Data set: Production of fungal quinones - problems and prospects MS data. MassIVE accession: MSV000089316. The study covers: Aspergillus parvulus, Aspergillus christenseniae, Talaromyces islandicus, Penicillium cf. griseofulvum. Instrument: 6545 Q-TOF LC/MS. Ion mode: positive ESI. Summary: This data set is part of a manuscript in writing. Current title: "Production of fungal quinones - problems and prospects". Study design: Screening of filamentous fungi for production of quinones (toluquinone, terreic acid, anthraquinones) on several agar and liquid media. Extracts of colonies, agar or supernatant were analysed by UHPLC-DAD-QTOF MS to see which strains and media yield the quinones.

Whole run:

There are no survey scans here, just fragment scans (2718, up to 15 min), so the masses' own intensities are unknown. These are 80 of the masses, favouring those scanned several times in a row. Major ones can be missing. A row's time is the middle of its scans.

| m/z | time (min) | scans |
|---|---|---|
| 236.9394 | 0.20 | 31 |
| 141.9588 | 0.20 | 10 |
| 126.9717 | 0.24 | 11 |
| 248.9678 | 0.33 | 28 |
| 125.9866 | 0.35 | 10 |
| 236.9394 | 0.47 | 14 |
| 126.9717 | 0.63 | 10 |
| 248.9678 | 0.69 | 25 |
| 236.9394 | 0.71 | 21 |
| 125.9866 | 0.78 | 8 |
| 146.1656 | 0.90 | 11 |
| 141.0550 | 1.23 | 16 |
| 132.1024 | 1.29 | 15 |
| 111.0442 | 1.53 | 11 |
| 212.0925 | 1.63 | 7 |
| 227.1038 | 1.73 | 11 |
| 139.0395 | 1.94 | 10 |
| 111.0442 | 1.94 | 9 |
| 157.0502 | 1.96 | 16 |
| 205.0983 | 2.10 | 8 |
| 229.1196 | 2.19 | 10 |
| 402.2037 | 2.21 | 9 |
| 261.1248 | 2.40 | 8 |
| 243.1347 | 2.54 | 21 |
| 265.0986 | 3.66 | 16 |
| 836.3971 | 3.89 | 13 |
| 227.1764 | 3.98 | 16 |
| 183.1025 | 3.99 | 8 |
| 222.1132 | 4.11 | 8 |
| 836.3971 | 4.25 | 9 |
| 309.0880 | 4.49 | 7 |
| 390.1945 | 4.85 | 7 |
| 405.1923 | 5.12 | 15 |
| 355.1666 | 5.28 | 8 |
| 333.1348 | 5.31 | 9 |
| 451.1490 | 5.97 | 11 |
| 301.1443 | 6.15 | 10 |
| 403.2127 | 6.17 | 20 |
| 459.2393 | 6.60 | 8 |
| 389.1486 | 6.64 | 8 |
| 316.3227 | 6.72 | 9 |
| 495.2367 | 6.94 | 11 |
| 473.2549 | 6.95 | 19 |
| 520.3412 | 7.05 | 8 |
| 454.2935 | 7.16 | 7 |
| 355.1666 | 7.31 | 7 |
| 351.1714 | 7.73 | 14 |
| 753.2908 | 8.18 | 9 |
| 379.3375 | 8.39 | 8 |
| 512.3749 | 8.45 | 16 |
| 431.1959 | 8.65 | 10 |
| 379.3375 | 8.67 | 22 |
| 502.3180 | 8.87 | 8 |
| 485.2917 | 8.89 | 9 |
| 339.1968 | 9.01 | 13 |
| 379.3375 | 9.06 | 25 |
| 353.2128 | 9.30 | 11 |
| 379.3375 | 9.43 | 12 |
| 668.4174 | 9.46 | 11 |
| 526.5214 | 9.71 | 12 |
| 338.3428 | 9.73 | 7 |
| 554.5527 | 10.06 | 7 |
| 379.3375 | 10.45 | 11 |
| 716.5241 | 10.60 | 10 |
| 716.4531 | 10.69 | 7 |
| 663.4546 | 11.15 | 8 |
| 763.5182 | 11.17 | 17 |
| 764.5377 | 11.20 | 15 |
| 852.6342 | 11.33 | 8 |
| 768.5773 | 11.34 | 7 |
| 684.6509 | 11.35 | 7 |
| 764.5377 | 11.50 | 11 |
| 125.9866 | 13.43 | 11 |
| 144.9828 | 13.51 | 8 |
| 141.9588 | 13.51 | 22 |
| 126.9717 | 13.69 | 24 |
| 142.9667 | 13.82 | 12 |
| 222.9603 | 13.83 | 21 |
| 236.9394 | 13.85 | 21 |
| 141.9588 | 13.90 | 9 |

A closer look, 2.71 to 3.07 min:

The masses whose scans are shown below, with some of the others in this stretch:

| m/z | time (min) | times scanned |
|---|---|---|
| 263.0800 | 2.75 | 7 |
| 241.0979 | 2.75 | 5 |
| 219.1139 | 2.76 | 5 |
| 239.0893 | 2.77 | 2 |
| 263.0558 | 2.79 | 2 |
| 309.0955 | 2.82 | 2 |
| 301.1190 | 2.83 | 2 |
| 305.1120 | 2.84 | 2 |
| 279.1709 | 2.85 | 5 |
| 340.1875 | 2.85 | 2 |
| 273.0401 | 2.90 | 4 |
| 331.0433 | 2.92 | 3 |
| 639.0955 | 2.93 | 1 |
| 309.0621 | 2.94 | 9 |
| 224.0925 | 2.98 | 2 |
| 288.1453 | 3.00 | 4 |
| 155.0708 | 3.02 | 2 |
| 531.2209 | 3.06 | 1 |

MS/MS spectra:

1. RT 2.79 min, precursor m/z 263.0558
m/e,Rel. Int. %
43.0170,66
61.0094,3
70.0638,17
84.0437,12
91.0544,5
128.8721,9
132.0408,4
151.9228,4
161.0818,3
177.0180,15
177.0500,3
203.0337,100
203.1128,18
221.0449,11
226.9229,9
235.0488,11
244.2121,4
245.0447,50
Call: Precursor loses C2H4O2 to 203.0337. Small ions: 91.0544 C7H7+, 84.0437 C4H6NO+, 70.0638 C4H8N+, 43.0170 C2H3O+. Possible markers: 70.0638 (proline immonium).

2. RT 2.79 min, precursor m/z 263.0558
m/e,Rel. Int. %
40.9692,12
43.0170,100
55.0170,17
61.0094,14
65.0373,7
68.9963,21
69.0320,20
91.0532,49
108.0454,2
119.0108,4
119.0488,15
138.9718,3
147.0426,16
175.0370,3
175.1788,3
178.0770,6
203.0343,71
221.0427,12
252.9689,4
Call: C13H11O6+; most likely C13H10O6 as [M+H]+. No structure assigned. Estimated probability 0.93.
Annotated peaks:
  43.0170: C2H3O+
  55.0170: C3H3O+
  65.0373: C5H5+ (loss of C8H6O6)
  68.9963: C3HO2+ (loss of C10H10O4)
  91.0532: C7H7+ (loss of C6H4O6)
  119.0488: C8H7O+ (loss of C5H4O5)
  147.0426: C9H7O2+ (loss of C4H4O4)
  203.0343: C11H7O4+ (loss of C2H4O2)
  221.0427: C11H9O5+ (loss of C2H2O)
Candidates for C13H10O6 [M+H]+, with the chance of each:
  7-acetyloxy-4-methyl-2-oxochromene-8-carboxylic acid, CC(=O)Oc1ccc2c(C)cc(=O)oc2c1C(=O)O, p=0.09
  CC(=O)Cc1cc(=O)c2c(C(=O)O)cc(O)cc2o1 (in silico), p=0.03
  none of these, p=0.88

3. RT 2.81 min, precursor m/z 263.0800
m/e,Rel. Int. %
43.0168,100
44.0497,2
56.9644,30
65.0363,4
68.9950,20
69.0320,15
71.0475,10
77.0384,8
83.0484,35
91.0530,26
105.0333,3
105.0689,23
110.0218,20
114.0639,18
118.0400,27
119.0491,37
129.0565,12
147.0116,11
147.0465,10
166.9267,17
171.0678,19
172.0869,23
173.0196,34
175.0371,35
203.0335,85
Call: C14H12N2NaO2+; most likely C14H12N2O2 as [M+Na]+. No structure assigned. Another ion of the same compound would help confirm this. Estimated probability 0.91.
Annotated peaks:
  43.0168: C2H3O+
  68.9950: CH2NaO2+ (loss of C13H10N2)
  69.0320: C2H6NaO+ (loss of C12H6N2O)
  77.0384: C6H5+ (loss of C8H7N2NaO2)
  83.0484: C5H7O+ (loss of C9H5N2NaO)
  91.0530: C7H7+ (loss of C7H5N2NaO2)
  105.0689: C8H9+ (loss of C6H3N2NaO2)
  110.0218: C3H5NNaO2+ (loss of C11H7N)
  118.0400: C8H6O+•
  119.0491: C8H7O+ (loss of C6H5N2NaO)
  129.0565: C9H7N+•
  171.0678: C11H9NO+•
  172.0869: C12H12O+•

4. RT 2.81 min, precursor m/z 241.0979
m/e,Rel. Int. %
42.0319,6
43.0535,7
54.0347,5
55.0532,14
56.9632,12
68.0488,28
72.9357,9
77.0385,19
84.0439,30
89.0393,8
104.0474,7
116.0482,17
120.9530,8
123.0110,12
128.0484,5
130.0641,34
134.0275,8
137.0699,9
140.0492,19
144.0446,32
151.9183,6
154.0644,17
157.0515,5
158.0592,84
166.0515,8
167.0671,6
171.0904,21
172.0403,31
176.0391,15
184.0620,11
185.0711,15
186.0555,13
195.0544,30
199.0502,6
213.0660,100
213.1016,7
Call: Comes out with scan 3, and the two masses fit one molecule, C14H12N2O2, as [M+Na]+ there and [M+H]+ here. So this ion is probably C14H13N2O2+.
Annotated peaks:
  43.0535: C3H7+ (loss of C11H6N2O2)
  54.0347: C3H4N+ (loss of C11H9NO2)
  55.0532: C4H7+ (loss of C10H6N2O2)
  68.0488: C4H6N+ (loss of C10H7NO2)
  77.0385: C6H5+ (loss of C8H8N2O2)
  84.0439: C4H6NO+ (loss of C10H7NO)
  89.0393: C7H5+ (loss of C7H8N2O2)
  116.0482: C8H6N+ (loss of C6H7NO2)
  128.0484: C9H6N+ (loss of C5H7NO2)
  130.0641: C9H8N+ (loss of C5H5NO2)
  137.0699: C7H9N2O+ (loss of C7H4O)
  140.0492: C10H6N+ (loss of C4H7NO2)
  144.0446: C9H6NO+ (loss of C5H7NO)
  154.0644: C11H8N+ (loss of C3H5NO2)
  158.0592: C10H8NO+ (loss of C4H5NO)
  171.0904: C11H11N2+ (loss of C3H2O2)
  184.0620: C11H8N2O+•
  185.0711: C11H9N2O+ (loss of C3H4O)
  186.0555: C11H8NO2+ (loss of C3H5N)
  195.0544: C12H7N2O+ (loss of C2H6O)
  199.0502: C11H7N2O2+ (loss of C3H6)
  213.0660: C12H9N2O2+ (loss of C2H4)
  213.1016: C13H13N2O+ (loss of CO)

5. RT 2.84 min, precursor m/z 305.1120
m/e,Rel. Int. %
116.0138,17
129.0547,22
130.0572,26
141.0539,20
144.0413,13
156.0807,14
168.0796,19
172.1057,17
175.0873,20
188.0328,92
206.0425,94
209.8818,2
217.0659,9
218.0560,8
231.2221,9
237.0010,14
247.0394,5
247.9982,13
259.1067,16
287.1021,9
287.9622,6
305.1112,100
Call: Small ions: 156.0807 C11H10N+, 129.0547 C6H9O3+.

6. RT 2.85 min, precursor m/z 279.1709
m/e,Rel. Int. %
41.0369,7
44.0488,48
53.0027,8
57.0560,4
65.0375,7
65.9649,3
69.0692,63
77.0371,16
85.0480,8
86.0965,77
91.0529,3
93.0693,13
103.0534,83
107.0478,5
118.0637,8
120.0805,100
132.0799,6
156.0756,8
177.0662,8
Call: C15H22N2O3, [M+H]+: H-Leu-Phe-OH or an isomer (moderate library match). CC(C)CC(N)C(=O)NC(Cc1ccccc1)C(=O)O.
Annotated peaks:
  44.0488: C2H6N+
  69.0692: C5H9+
  86.0965: C5H12N+ (loss of C10H11NO3)
  103.0534: C8H7+ (loss of C7H16N2O3)
  120.0805: C8H10N+ (loss of C7H13NO3)

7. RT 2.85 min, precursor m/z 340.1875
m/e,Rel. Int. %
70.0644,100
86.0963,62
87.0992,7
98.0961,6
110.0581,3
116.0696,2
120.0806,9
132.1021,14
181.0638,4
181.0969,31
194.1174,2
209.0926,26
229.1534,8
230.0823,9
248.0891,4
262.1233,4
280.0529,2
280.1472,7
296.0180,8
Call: [M+H]+ of C16H25N3O5; a weak lead is CCC(C)C(NC(=O)C1CCC(=O)N1)C(=O)N1CCCC1C(=O)O or something close to it. Estimated probability 0.50.
Annotated peaks:
  70.0644: C4H8N+
  86.0963: C5H12N+
  98.0961: C6H12N+
  120.0806: C8H10N+
  132.1021: C6H14NO2+
  181.0969: C9H13N2O2+ (loss of C7H13NO3)
  209.0926: C10H13N2O3+ (loss of C6H13NO2)
  229.1534: C11H21N2O3+ (loss of C5H5NO2)
Candidates for C16H25N3O5 [M+H]+, with the chance of each:
  CCC(C)C(NC(=O)C1CCC(=O)N1)C(=O)N1CCCC1C(=O)O, p=0.06
  CC(C)CC(NC(=O)C1CCCN1C(=O)C1CCC(=O)N1)C(=O)O (in silico), p=0.03
  CCC(C)C(NC(=O)C1CCCN1C(=O)C1CCC(=O)N1)C(=O)O (in silico), p=0.03
  none of these, p=0.88

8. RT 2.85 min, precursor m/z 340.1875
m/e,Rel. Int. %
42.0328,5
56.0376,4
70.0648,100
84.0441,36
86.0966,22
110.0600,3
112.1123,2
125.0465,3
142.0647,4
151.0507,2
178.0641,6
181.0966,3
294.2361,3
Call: The ion is C16H26N3O5+. Estimated probability 0.98.
Annotated peaks:
  42.0328: C2H4N+
  70.0648: C4H8N+
  84.0441: C4H6NO+
  86.0966: C5H12N+
  178.0641: C13H8N+

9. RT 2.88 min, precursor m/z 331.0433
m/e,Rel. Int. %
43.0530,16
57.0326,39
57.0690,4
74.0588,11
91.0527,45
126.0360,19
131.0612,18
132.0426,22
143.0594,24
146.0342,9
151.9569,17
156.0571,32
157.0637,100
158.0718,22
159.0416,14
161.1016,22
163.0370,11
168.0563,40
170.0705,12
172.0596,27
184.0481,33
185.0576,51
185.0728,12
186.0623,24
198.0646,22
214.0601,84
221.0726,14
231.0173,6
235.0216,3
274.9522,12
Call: C14H12NaO8+; most likely C14H12O8 as [M+Na]+. No structure assigned. Another ion of the same compound would help confirm this. Estimated probability 0.92.
Annotated peaks:
  43.0530: C3H7+
  57.0326: C3H5O+
  156.0571: C11H8O+•
  157.0637: C11H9O+ (loss of C3H3NaO7)
  158.0718: C11H10O+•
  159.0416: C8H8NaO2+ (loss of C6H4O6)
  163.0370: C7H8NaO3+ (loss of C7H4O5)
  168.0563: C12H8O+•
  184.0481: C10H9NaO2+•
  185.0576: C10H10NaO2+ (loss of C4H2O6)
  198.0646: C11H11NaO2+•
  214.0601: C11H11NaO3+•

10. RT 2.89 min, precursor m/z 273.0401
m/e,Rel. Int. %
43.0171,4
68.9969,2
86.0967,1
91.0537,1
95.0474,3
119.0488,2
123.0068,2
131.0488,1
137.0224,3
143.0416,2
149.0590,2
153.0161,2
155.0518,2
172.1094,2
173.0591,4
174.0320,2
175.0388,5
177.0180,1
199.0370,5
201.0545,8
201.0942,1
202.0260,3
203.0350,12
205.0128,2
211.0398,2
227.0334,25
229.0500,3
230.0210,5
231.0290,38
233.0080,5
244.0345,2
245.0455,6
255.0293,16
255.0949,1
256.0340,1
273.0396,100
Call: C14H9O6+; most likely C14H8O6 as [M+H]+. No structure assigned. Estimated probability 0.96.
Annotated peaks:
  43.0171: C2H3O+
  68.9969: C3HO2+
  137.0224: C7H5O3+ (loss of C7H4O3)
  173.0591: C11H9O2+ (loss of C3O4)
  175.0388: C10H7O3+ (loss of C4H2O3)
  199.0370: C12H7O3+ (loss of C2H2O3)
  201.0545: C12H9O3+ (loss of C2O3)
  227.0334: C13H7O4+ (loss of CH2O2)
  229.0500: C13H9O4+ (loss of CO2)
  231.0290: C12H7O5+ (loss of C2H2O)
  273.0396: C14H9O6+ (precursor)

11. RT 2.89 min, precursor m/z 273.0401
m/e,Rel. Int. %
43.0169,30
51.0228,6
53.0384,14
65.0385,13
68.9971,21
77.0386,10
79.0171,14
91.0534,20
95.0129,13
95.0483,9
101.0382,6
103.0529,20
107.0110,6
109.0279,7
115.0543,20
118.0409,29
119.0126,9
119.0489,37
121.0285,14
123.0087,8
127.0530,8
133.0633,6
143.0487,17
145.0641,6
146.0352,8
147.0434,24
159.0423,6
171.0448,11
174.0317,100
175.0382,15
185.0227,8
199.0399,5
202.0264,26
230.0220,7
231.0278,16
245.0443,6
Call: C14H9O6+; most likely C14H8O6 as [M+H]+. No structure assigned. Estimated probability 0.96.
Annotated peaks:
  43.0169: C2H3O+
  51.0228: C4H3+
  68.9971: C3HO2+
  77.0386: C6H5+ (loss of C8H4O6)
  79.0171: C5H3O+ (loss of C9H6O5)
  95.0129: C5H3O2+ (loss of C9H6O4)
  101.0382: C8H5+ (loss of C6H4O6)
  109.0279: C6H5O2+ (loss of C8H4O4)
  118.0409: C8H6O+•
  121.0285: C7H5O2+ (loss of C7H4O4)
  127.0530: C10H7+ (loss of C4H2O6)
  143.0487: C10H7O+ (loss of C4H2O5)
  159.0423: C10H7O2+ (loss of C4H2O4)
  174.0317: C10H6O3+•
  175.0382: C10H7O3+ (loss of C4H2O3)
  202.0264: C11H6O4+•
  231.0278: C12H7O5+ (loss of C2H2O)
  245.0443: C13H9O5+ (loss of CO)

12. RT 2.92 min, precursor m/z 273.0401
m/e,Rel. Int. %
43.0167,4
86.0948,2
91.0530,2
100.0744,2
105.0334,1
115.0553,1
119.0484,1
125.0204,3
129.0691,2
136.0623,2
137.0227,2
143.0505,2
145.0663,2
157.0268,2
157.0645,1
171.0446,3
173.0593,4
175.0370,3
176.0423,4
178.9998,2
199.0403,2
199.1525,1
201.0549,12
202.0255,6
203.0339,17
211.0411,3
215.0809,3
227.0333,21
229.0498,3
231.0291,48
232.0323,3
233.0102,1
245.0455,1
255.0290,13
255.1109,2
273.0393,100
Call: The ion is C14H9O6+. Estimated probability 1.00.
Annotated peaks:
  43.0167: C2H3O+
  137.0227: C7H5O3+ (loss of C7H4O3)
  171.0446: C11H7O2+ (loss of C3H2O4)
  173.0593: C11H9O2+ (loss of C3O4)
  201.0549: C12H9O3+ (loss of C2O3)
  202.0255: C11H6O4+•
  203.0339: C11H7O4+ (loss of C3H2O2)
  227.0333: C13H7O4+ (loss of CH2O2)
  229.0498: C13H9O4+ (loss of CO2)
  231.0291: C12H7O5+ (loss of C2H2O)
  273.0393: C14H9O6+ (precursor)

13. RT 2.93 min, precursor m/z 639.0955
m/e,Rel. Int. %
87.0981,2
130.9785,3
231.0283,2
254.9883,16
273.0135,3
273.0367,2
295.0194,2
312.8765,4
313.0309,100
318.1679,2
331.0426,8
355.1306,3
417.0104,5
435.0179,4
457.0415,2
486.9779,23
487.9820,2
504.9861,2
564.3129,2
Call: C28H24NaO16+; most likely C14H12O8 as [2M+Na]+. No structure assigned. Another ion of the same compound would help confirm this. Estimated probability 0.84.

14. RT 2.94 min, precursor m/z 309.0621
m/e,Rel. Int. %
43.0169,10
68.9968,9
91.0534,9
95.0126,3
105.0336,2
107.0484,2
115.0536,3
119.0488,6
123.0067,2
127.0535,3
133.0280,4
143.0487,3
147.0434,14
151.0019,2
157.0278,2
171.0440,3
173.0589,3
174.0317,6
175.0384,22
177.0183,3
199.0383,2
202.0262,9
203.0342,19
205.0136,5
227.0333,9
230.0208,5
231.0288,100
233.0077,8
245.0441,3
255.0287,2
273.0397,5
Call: Appears at about the same time as scan 9, and together they fit one molecule, C14H12O8, as [M+Na]+ there and [M+H]+ here. The ion is then C14H13O8+.
Annotated peaks:
  43.0169: C2H3O+
  68.9968: C3HO2+
  91.0534: C7H7+
  119.0488: C8H7O+ (loss of C6H6O7)
  147.0434: C9H7O2+ (loss of C5H6O6)
  175.0384: C10H7O3+ (loss of C4H6O5)
  203.0342: C11H7O4+ (loss of C3H6O4)
  227.0333: C13H7O4+
  231.0288: C12H7O5+ (loss of C2H6O3)
  273.0397: C14H9O6+ (loss of 2 H2O)
Candidates for C14H12O8 [M+H]+, with the chance of each:
  CC(=O)CC(O)c1coc2cc(O)c(O)c(C(=O)O)c2c1=O, p=0.35
  none of these, p=0.65

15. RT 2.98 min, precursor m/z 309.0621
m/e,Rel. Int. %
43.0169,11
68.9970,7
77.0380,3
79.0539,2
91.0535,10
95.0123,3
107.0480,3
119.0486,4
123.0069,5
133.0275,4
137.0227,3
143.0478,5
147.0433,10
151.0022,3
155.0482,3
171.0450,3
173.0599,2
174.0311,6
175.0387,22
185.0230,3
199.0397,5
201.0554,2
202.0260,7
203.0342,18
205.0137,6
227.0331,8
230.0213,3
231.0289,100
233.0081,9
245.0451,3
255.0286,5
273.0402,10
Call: Appears at about the same time as scan 9, and the two masses fit one molecule, C14H12O8, as [M+Na]+ there and [M+H]+ here. So this ion is probably C14H13O8+.
Annotated peaks:
  43.0169: C2H3O+
  68.9970: C3HO2+
  91.0535: C7H7+
  119.0486: C8H7O+ (loss of C6H6O7)
  133.0275: C8H5O2+ (loss of C6H8O6)
  143.0478: C10H7O+ (loss of C4H6O7)
  147.0433: C9H7O2+ (loss of C5H6O6)
  175.0387: C10H7O3+ (loss of C4H6O5)
  199.0397: C12H7O3+ (loss of C2H6O5)
  203.0342: C11H7O4+ (loss of C3H6O4)
  227.0331: C13H7O4+
  231.0289: C12H7O5+ (loss of C2H6O3)
  273.0402: C14H9O6+ (loss of 2 H2O)
Candidates for C14H12O8 [M+H]+, with the chance of each:
  CC(=O)CC(O)c1coc2cc(O)c(O)c(C(=O)O)c2c1=O, p=0.35
  none of these, p=0.65

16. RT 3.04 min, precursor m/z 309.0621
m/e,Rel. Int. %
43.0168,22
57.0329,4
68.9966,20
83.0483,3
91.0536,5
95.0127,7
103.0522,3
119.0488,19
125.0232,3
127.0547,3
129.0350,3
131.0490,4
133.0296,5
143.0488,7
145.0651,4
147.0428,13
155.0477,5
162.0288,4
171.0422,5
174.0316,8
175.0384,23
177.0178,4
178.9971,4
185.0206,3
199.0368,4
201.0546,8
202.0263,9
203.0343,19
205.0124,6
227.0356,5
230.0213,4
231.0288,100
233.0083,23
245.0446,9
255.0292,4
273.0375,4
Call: Comes out with scan 9, and together they fit one molecule, C14H12O8, as [M+Na]+ there and [M+H]+ here. So this ion is probably C14H13O8+.
Annotated peaks:
  43.0168: C2H3O+
  68.9966: C3HO2+
  91.0536: C7H7+
  95.0127: C5H3O2+
  119.0488: C8H7O+ (loss of C6H6O7)
  143.0488: C10H7O+ (loss of C4H6O7)
  145.0651: C10H9O+ (loss of C4H4O7)
  147.0428: C9H7O2+ (loss of C5H6O6)
  155.0477: C11H7O+ (loss of C3H6O7)
  175.0384: C10H7O3+ (loss of C4H6O5)
  201.0546: C12H9O3+ (loss of C2H4O5)
  203.0343: C11H7O4+ (loss of C3H6O4)
  231.0288: C12H7O5+ (loss of C2H6O3)
  245.0446: C13H9O5+ (loss of CH2O2 + H2O)
Candidates for C14H12O8 [M+H]+, with the chance of each:
  CC(=O)CC(O)c1coc2cc(O)c(O)c(C(=O)O)c2c1=O, p=0.35
  none of these, p=0.65

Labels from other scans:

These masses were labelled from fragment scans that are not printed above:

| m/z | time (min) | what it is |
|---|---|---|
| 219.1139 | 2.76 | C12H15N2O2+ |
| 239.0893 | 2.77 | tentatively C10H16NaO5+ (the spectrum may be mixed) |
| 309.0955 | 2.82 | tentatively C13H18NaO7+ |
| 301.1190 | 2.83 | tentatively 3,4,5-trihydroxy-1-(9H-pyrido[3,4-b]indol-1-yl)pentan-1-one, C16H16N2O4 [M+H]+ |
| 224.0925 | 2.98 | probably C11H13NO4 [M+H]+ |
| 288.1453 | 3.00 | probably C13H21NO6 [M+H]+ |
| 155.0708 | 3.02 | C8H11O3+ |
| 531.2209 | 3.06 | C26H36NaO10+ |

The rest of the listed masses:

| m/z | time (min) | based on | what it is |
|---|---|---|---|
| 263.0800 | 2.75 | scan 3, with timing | probably [M+Na]+ of the molecule that gives 241.0979 (C14H12N2O2) |
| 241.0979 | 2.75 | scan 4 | probably C14H12N2O2 [M+H]+ |
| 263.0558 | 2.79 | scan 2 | probably C13H10O6 [M+H]+ |
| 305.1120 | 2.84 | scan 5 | unlabelled |
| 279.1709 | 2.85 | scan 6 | tentatively H-Leu-Phe-OH or an isomer, C15H22N2O3 [M+H]+ |
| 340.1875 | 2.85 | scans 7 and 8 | tentatively CCC(C)C(NC(=O)C1CCC(=O)N1)C(=O)N1CCCC1C(=O)O or an isomer, C16H25N3O5 [M+H]+ |
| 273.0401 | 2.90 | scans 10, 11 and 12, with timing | probably [M+H-2H2O]+ of the molecule that gives 309.0621 (C14H12O8) |
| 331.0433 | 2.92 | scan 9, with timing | probably [M+Na]+ of the molecule that gives 309.0621 (C14H12O8) |
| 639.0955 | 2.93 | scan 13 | probably C14H12O8 [2M+Na]+ |
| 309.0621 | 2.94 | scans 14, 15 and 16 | probably C14H12O8 [M+H]+ |

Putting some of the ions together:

- At 2.75 min, 2 masses probably come from one molecule, C14H12N2O2: 241.0979 [M+H]+ and 263.0800 [M+Na]+.
- At 2.94 min, 3 masses probably come from one molecule, C14H12O8: 309.0621 [M+H]+, 331.0433 [M+Na]+ and 273.0401 [M+H-2H2O]+.